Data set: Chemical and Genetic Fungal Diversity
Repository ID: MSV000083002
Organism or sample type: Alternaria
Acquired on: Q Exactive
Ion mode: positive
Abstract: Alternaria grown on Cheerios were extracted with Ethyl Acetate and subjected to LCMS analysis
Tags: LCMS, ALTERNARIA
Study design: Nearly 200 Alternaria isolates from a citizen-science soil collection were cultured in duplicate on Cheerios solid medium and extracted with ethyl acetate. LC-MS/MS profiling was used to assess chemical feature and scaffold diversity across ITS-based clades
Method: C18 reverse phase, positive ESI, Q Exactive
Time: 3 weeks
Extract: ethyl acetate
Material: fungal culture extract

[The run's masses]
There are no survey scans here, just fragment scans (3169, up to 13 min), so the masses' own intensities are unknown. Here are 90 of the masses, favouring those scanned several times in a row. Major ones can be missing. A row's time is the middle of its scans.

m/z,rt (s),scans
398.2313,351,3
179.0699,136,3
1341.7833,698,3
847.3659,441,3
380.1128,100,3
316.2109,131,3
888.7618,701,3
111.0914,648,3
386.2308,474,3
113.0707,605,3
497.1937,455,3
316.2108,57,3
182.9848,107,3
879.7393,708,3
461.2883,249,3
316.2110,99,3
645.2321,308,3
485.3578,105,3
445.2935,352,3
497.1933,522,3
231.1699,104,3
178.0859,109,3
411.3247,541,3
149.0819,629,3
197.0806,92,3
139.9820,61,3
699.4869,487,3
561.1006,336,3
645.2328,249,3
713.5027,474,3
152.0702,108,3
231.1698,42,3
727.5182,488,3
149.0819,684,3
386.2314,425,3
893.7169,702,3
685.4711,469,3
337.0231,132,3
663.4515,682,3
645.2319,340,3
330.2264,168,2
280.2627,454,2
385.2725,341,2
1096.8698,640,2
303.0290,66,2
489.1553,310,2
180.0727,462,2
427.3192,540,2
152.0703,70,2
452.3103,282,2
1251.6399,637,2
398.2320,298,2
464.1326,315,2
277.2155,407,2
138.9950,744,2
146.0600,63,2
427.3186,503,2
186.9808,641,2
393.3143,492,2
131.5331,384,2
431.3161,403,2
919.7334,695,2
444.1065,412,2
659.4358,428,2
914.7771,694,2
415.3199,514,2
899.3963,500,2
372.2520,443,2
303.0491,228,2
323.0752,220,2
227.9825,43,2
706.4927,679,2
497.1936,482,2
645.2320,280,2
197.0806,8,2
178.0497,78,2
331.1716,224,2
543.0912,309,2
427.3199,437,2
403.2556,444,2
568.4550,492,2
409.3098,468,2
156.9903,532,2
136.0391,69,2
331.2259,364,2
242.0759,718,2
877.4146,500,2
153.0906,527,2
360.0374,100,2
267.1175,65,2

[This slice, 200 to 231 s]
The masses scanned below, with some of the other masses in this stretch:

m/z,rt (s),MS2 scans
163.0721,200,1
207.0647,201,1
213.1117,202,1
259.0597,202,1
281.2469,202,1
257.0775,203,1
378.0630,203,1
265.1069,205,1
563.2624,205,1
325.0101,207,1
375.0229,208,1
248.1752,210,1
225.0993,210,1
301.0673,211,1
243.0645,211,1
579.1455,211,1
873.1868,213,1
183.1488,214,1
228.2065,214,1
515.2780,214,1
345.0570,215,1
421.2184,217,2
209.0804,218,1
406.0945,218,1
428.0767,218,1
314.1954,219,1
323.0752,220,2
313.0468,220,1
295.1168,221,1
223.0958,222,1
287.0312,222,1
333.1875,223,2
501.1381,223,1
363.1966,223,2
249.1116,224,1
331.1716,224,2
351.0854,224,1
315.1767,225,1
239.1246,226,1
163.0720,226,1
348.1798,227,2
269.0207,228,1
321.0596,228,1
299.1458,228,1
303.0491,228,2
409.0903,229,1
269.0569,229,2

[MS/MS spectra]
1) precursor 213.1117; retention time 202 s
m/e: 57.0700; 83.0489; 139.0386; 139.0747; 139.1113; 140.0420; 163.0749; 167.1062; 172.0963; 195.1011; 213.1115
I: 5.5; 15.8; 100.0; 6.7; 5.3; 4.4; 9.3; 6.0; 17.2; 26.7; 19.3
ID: Ion formula C11H17O4+; adduct and structure open.
Assigned peaks: 57.0700 C4H9+ | 83.0489 C5H7O+ | 139.0386 C7H7O3+ (C4H10O lost) | 139.0747 C8H11O2+ (C3H6O2 lost) | 139.1113 C9H15O+ (C2H2O3 lost) | 163.0749 C10H11O2+ | 167.1062 C10H15O2+ (CH2O2 lost) | 195.1011 C11H15O3+ (H2O lost) | 213.1115 C11H17O4+ precursor

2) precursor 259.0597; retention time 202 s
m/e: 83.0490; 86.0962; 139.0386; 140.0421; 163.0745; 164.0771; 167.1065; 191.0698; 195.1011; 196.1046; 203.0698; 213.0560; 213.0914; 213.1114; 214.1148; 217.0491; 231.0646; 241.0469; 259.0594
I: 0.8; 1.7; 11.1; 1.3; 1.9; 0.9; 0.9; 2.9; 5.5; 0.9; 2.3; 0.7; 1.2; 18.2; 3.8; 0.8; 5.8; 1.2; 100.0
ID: Ion formula C14H11O5+; adduct and structure open. A better scan would help confirm this.

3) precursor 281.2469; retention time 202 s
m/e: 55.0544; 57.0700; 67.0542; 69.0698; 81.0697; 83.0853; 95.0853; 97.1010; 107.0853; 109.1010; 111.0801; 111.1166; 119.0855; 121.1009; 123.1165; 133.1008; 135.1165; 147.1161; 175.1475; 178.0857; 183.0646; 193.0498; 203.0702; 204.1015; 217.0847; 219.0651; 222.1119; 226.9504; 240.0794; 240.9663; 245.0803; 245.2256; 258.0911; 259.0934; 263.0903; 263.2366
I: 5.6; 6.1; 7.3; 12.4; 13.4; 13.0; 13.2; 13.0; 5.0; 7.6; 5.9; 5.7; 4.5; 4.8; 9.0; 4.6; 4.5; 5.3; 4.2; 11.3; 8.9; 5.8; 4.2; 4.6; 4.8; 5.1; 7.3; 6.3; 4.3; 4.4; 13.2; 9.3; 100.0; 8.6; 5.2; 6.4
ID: Ion formula C18H33O2+; adduct and structure open. Some main peaks are unassigned, so the spectrum may be mixed.

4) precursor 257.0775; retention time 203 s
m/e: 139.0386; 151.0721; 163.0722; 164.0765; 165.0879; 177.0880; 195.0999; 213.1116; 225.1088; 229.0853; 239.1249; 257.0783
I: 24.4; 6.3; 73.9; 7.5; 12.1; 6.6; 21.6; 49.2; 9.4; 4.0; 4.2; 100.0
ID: Best ion formula, uncertain: C13H14NaO4+. This ion alone may not settle the call.

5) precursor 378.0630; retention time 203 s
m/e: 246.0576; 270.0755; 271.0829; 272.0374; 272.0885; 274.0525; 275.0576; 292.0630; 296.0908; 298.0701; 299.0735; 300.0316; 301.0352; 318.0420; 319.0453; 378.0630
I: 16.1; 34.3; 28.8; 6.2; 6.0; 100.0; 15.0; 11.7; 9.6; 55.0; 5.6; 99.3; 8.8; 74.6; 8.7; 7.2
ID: Best ion formula, uncertain: C17H16NO7S+.
Assigned peaks: 246.0576 C13H12NO2S+ | 270.0755 C15H12NO4+ | 271.0829 C15H13NO4+• | 272.0374 C14H10NO3S+ | 274.0525 C14H12NO3S+ | 292.0630 C14H14NO4S+ (C3H2O3 lost) | 296.0908 C17H14NO4+ (H2O3S lost) | 298.0701 C16H12NO5+ (CH4O2S lost) | 300.0316 C15H10NO4S+ (C2H6O3 lost) | 318.0420 C15H12NO5S+ (C2H4O2 lost) | 378.0630 C17H16NO7S+ precursor

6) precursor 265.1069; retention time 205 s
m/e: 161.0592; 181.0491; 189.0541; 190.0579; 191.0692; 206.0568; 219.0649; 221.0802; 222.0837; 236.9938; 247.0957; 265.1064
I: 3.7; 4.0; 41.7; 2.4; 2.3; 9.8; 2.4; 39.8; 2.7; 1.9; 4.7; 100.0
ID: C14H17O5+; most likely C14H16O5 as [M+H]+. No structure assigned.
Assigned peaks: 161.0592 C10H9O2+ | 181.0491 C9H9O4+ (C5H8O lost) | 189.0541 C11H9O3+ (C3H8O2 lost) | 191.0692 C11H11O3+ (C3H6O2 lost) | 206.0568 C11H10O4+• | 219.0649 C12H11O4+ (C2H6O lost) | 221.0802 C12H13O4+ (C2H4O lost) | 247.0957 C14H15O4+ (H2O lost) | 265.1064 C14H17O5+ precursor

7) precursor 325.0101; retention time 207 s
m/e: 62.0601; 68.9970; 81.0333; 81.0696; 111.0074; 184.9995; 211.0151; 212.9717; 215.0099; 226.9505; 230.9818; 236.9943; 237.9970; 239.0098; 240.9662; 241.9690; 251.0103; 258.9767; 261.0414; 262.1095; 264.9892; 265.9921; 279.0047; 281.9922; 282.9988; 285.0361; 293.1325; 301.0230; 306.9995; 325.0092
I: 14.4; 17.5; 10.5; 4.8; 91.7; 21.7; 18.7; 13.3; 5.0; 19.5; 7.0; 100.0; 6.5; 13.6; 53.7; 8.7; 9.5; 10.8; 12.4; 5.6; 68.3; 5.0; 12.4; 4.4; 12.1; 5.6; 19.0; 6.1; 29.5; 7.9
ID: C14H10ClO7+; most likely C14H9ClO7 as [M+H]+. No structure assigned.
Assigned peaks: 68.9970 C3HO2+ | 81.0333 C5H5O+ | 111.0074 C5H3O3+ | 184.9995 C8H6ClO3+ | 211.0151 C10H8ClO3+ | 236.9943 C11H6ClO4+ (C3H4O3 lost) | 239.0098 C11H8ClO4+ (C3H2O3 lost) | 251.0103 C12H8ClO4+ (C2H2O3 lost) | 264.9892 C12H6ClO5+ (C2H4O2 lost) | 279.0047 C13H8ClO5+ (CH2O2 lost) | 282.9988 C12H8ClO6+ (C2H2O lost) | 306.9995 C14H8ClO6+ (H2O lost) | 325.0092 C14H10ClO7+ precursor

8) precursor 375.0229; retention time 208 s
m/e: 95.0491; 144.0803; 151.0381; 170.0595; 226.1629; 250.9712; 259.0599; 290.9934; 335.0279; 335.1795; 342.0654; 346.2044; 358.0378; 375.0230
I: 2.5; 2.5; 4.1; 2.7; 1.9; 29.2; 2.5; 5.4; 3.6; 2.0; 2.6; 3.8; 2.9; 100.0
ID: C16H13ClNaO7+; most likely C16H13ClO7 as [M+Na]+. No structure assigned.
Assigned peaks: 95.0491 C6H7O+ | 151.0381 C8H7O3+ | 250.9712 C9H5ClNaO5+ | 259.0599 C14H11O5+ | 375.0230 C16H13ClNaO7+ precursor

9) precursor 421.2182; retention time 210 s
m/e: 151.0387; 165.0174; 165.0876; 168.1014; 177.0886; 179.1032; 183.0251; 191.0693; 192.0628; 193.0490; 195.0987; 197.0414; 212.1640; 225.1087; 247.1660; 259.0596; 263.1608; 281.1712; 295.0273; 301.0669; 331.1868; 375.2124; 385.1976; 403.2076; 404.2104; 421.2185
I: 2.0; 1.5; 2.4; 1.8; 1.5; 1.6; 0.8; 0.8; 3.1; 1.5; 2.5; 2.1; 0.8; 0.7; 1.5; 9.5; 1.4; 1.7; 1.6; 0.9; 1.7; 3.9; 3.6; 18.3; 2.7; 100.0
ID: C21H34NaO7+; most likely C21H34O7 as [M+Na]+. No structure assigned.
Assigned peaks: 151.0387 C8H7O3+ | 165.0174 C8H5O4+ | 165.0876 C8H14NaO2+ | 177.0886 C9H14NaO2+ | 179.1032 C9H16NaO2+ | 183.0251 C6H8NaO5+ | 191.0693 C11H11O3+ | 193.0490 C10H9O4+ | 195.0987 C9H16NaO3+ | 197.0414 C7H10NaO5+ | 225.1087 C10H18NaO4+ | 247.1660 C14H24NaO2+ | 263.1608 C14H24NaO3+ | 281.1712 C14H26NaO4+ | 331.1868 C18H28NaO4+ (C3H6O3 lost) | 375.2124 C20H32NaO5+ (CH2O2 lost) | 403.2076 C21H32NaO6+ (H2O lost) | 421.2185 C21H34NaO7+ precursor

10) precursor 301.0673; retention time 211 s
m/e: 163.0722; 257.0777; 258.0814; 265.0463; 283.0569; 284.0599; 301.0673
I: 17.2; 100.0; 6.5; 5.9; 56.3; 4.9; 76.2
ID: C14H14NaO6+; most likely C14H14O6 as [M+Na]+. No structure assigned.
Ranked candidates for C14H14O6 [M+Na]+: 12% Alternarienonic acid, COc1cc(O)c(C(=O)O)c(C2=C(C)CC(O)C2=O)c1 | 3% COc1cc(O)c2c(c1)C(C(=O)O)=C(C)CC(O)C2=O | 85% other
Assigned peaks: 257.0777 C13H14NaO4+ (CO2 lost) | 283.0569 C14H12NaO5+ (H2O lost) | 301.0673 C14H14NaO6+ precursor

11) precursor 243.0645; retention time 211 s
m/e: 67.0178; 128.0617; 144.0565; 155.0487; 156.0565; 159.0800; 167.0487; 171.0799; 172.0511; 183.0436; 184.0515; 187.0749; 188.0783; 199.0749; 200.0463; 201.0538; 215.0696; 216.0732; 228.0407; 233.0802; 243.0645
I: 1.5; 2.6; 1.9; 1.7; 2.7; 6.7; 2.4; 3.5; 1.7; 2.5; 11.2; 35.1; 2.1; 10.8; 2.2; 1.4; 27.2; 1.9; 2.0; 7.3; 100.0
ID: Ion formula C14H11O4+; adduct and structure open.
Assigned peaks: 67.0178 C4H3O+ | 155.0487 C11H7O+ (C3H4O3 lost) | 159.0800 C11H11O+ (C3O3 lost) | 167.0487 C12H7O+ (C2H4O3 lost) | 171.0799 C12H11O+ (C2O3 lost) | 183.0436 C12H7O2+ (C2H4O2 lost) | 184.0515 C12H8O2+• | 187.0749 C12H11O2+ (C2O2 lost) | 199.0749 C13H11O2+ (CO2 lost) | 201.0538 C12H9O3+ (C2H2O lost) | 215.0696 C13H11O3+ (CO lost) | 243.0645 C14H11O4+ precursor

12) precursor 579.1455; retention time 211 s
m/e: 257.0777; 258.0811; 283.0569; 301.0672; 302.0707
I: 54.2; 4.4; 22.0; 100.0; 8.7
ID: Appears at about the same time as scan 10, and the two masses fit one molecule, C14H14O6, as [M+Na]+ there and [2M+Na]+ here. That would make the ion C28H28NaO12+.
Assigned peaks: 257.0777 C13H14NaO4+ | 283.0569 C14H12NaO5+ | 301.0672 C14H14NaO6+

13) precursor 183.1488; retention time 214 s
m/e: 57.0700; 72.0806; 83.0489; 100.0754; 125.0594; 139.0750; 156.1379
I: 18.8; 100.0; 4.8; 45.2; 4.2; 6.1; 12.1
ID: Ion formula C10H19N2O+; adduct and structure open.
Assigned peaks: 57.0700 C4H9+ | 72.0806 C4H10N+ | 83.0489 C5H7O+ | 100.0754 C5H10NO+ (C5H9N lost) | 156.1379 C9H18NO+ (HCN lost)

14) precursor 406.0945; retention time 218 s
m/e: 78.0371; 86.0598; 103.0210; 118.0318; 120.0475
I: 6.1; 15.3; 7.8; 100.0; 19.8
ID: Best ion formula, uncertain: C19H20NO7S+.
Assigned peaks: 78.0371 C2H8NS+ | 86.0598 C4H8NO+ | 103.0210 C4H7OS+ | 118.0318 C4H8NOS+ | 120.0475 C4H10NOS+

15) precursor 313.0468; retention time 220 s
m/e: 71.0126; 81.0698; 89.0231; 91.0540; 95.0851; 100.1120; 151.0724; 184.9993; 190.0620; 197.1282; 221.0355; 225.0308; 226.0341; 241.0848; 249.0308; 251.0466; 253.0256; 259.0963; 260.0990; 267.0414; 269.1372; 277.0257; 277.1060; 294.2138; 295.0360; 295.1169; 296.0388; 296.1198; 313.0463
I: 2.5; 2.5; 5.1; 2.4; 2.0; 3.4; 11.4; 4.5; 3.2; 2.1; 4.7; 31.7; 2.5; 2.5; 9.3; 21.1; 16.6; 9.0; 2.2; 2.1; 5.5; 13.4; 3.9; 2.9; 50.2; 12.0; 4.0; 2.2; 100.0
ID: C14H14ClO6+; most likely C14H13ClO6 as [M+H]+. No structure assigned.
Assigned peaks: 71.0126 C3H3O2+ | 81.0698 C6H9+ | 89.0231 C3H5O3+ | 91.0540 C7H7+ | 95.0851 C7H11+ | 184.9993 C8H6ClO3+ | 221.0355 C12H10ClO2+ (C2H4O4 lost) | 225.0308 C11H10ClO3+ (C3H4O3 lost) | 249.0308 C13H10ClO3+ (CH2O2 + H2O lost) | 251.0466 C13H12ClO3+ (CH2O3 lost) | 253.0256 C12H10ClO4+ (C2H4O2 lost) | 267.0414 C13H12ClO4+ (CH2O2 lost) | 277.0257 C14H10ClO4+ (2 H2O lost) | 295.0360 C14H12ClO5+ (H2O lost) | 313.0463 C14H14ClO6+ precursor

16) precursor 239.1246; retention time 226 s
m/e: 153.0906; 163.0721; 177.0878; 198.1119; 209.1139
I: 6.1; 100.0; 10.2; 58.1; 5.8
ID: Ion formula C11H20NaO4+; adduct and structure open. This ion alone may not settle the call.
Assigned peaks: 153.0906 C9H13O2+ | 163.0721 C8H12NaO2+ (C3H8O2 lost) | 177.0878 C9H14NaO2+ (C2H6O2 lost) | 209.1139 C10H18NaO3+ (CH2O lost)

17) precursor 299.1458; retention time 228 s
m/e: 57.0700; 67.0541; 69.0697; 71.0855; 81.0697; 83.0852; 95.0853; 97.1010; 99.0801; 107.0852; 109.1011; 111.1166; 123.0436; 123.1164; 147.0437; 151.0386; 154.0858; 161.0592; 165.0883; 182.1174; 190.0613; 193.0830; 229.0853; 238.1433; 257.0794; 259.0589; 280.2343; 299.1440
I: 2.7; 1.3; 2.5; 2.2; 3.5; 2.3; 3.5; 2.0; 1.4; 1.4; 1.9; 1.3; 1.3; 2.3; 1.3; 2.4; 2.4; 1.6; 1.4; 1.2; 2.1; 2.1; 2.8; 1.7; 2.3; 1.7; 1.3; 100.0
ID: Ion formula C13H24NaO6+; adduct and structure open. This ion alone may not settle the call.
Assigned peaks: 57.0700 C4H9+ | 67.0541 C5H7+ | 69.0697 C5H9+ | 71.0855 C5H11+ | 81.0697 C6H9+ | 83.0852 C6H11+ | 95.0853 C7H11+ | 97.1010 C7H13+ | 99.0801 C6H11O+ | 107.0852 C8H11+ | 109.1011 C8H13+ | 111.1166 C8H15+ | 123.0436 C7H7O2+ | 123.1164 C9H15+ | 147.0437 C9H7O2+ | 151.0386 C8H7O3+ | 161.0592 C10H9O2+ | 165.0883 C8H14NaO2+ | 193.0830 C9H14NaO3+ | 299.1440 C13H24NaO6+ precursor

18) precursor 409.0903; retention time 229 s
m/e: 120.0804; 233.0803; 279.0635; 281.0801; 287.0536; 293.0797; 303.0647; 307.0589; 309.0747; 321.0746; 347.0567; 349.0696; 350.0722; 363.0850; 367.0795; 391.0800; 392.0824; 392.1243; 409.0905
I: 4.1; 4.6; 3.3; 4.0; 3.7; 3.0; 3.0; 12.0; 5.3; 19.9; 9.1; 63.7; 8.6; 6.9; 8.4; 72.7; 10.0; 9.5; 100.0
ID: Ion formula C22H17O8+; adduct and structure open.
Assigned peaks: 279.0635 C17H11O4+ | 281.0801 C17H13O4+ | 287.0536 C15H11O6+ | 293.0797 C18H13O4+ | 303.0647 C19H11O4+ | 307.0589 C18H11O5+ | 309.0747 C18H13O5+ | 321.0746 C19H13O5+ (C3H4O3 lost) | 349.0696 C20H13O6+ (C2H4O2 lost) | 363.0850 C21H15O6+ (CH2O2 lost) | 367.0795 C20H15O7+ (C2H2O lost) | 391.0800 C22H15O7+ (H2O lost) | 409.0905 C22H17O8+ precursor

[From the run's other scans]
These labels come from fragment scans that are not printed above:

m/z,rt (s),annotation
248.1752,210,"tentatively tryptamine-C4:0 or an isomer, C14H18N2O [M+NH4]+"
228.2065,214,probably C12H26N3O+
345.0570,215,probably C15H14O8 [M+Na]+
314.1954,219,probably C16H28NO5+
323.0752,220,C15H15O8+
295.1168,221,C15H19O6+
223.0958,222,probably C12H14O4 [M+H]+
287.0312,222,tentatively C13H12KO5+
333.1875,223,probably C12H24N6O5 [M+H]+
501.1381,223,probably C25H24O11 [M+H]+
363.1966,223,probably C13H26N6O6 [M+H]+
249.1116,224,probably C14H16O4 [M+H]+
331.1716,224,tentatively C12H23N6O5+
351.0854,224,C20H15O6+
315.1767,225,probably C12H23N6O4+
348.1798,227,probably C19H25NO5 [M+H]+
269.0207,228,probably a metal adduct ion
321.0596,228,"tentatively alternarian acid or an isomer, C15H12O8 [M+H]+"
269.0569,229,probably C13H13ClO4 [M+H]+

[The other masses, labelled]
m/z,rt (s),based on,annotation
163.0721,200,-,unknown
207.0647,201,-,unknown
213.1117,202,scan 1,C11H17O4+
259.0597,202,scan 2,probably C14H11O5+
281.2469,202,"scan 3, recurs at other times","probably C18H33O2+ (the spectrum may be mixed) (perhaps background, or a peak's tail)"
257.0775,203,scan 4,tentatively C13H14NaO4+
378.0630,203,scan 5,tentatively C17H16NO7S+
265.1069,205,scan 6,probably C14H16O5 [M+H]+
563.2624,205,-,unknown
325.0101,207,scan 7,probably C14H9ClO7 [M+H]+
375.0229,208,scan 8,probably C16H13ClO7 [M+Na]+
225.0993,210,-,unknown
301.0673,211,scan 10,probably C14H14O6 [M+Na]+
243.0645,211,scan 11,C14H11O4+
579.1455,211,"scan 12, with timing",probably [2M+Na]+ of the molecule that gives 301.0673 (C14H14O6)
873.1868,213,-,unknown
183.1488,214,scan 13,C10H19N2O+
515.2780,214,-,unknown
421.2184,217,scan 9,probably C21H34O7 [M+Na]+
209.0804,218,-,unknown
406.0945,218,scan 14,tentatively C19H20NO7S+
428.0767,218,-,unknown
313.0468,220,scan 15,probably C14H13ClO6 [M+H]+
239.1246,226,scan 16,probably C11H20NaO4+
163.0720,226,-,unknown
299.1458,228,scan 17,probably C13H24NaO6+
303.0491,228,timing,probably [M+H-H2O]+ of the molecule that gives 321.0596 (tentatively alternarian acid or an isomer)
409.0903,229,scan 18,C22H17O8+

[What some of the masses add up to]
- At 211 s, 2 masses probably come from one molecule, C14H14O6: 301.0673 [M+Na]+ and 579.1455 [2M+Na]+.
- At 228 s, 2 masses probably come from one molecule, tentatively alternarian acid or an isomer (C15H12O8): 321.0596 [M+H]+ and 303.0491 [M+H-H2O]+.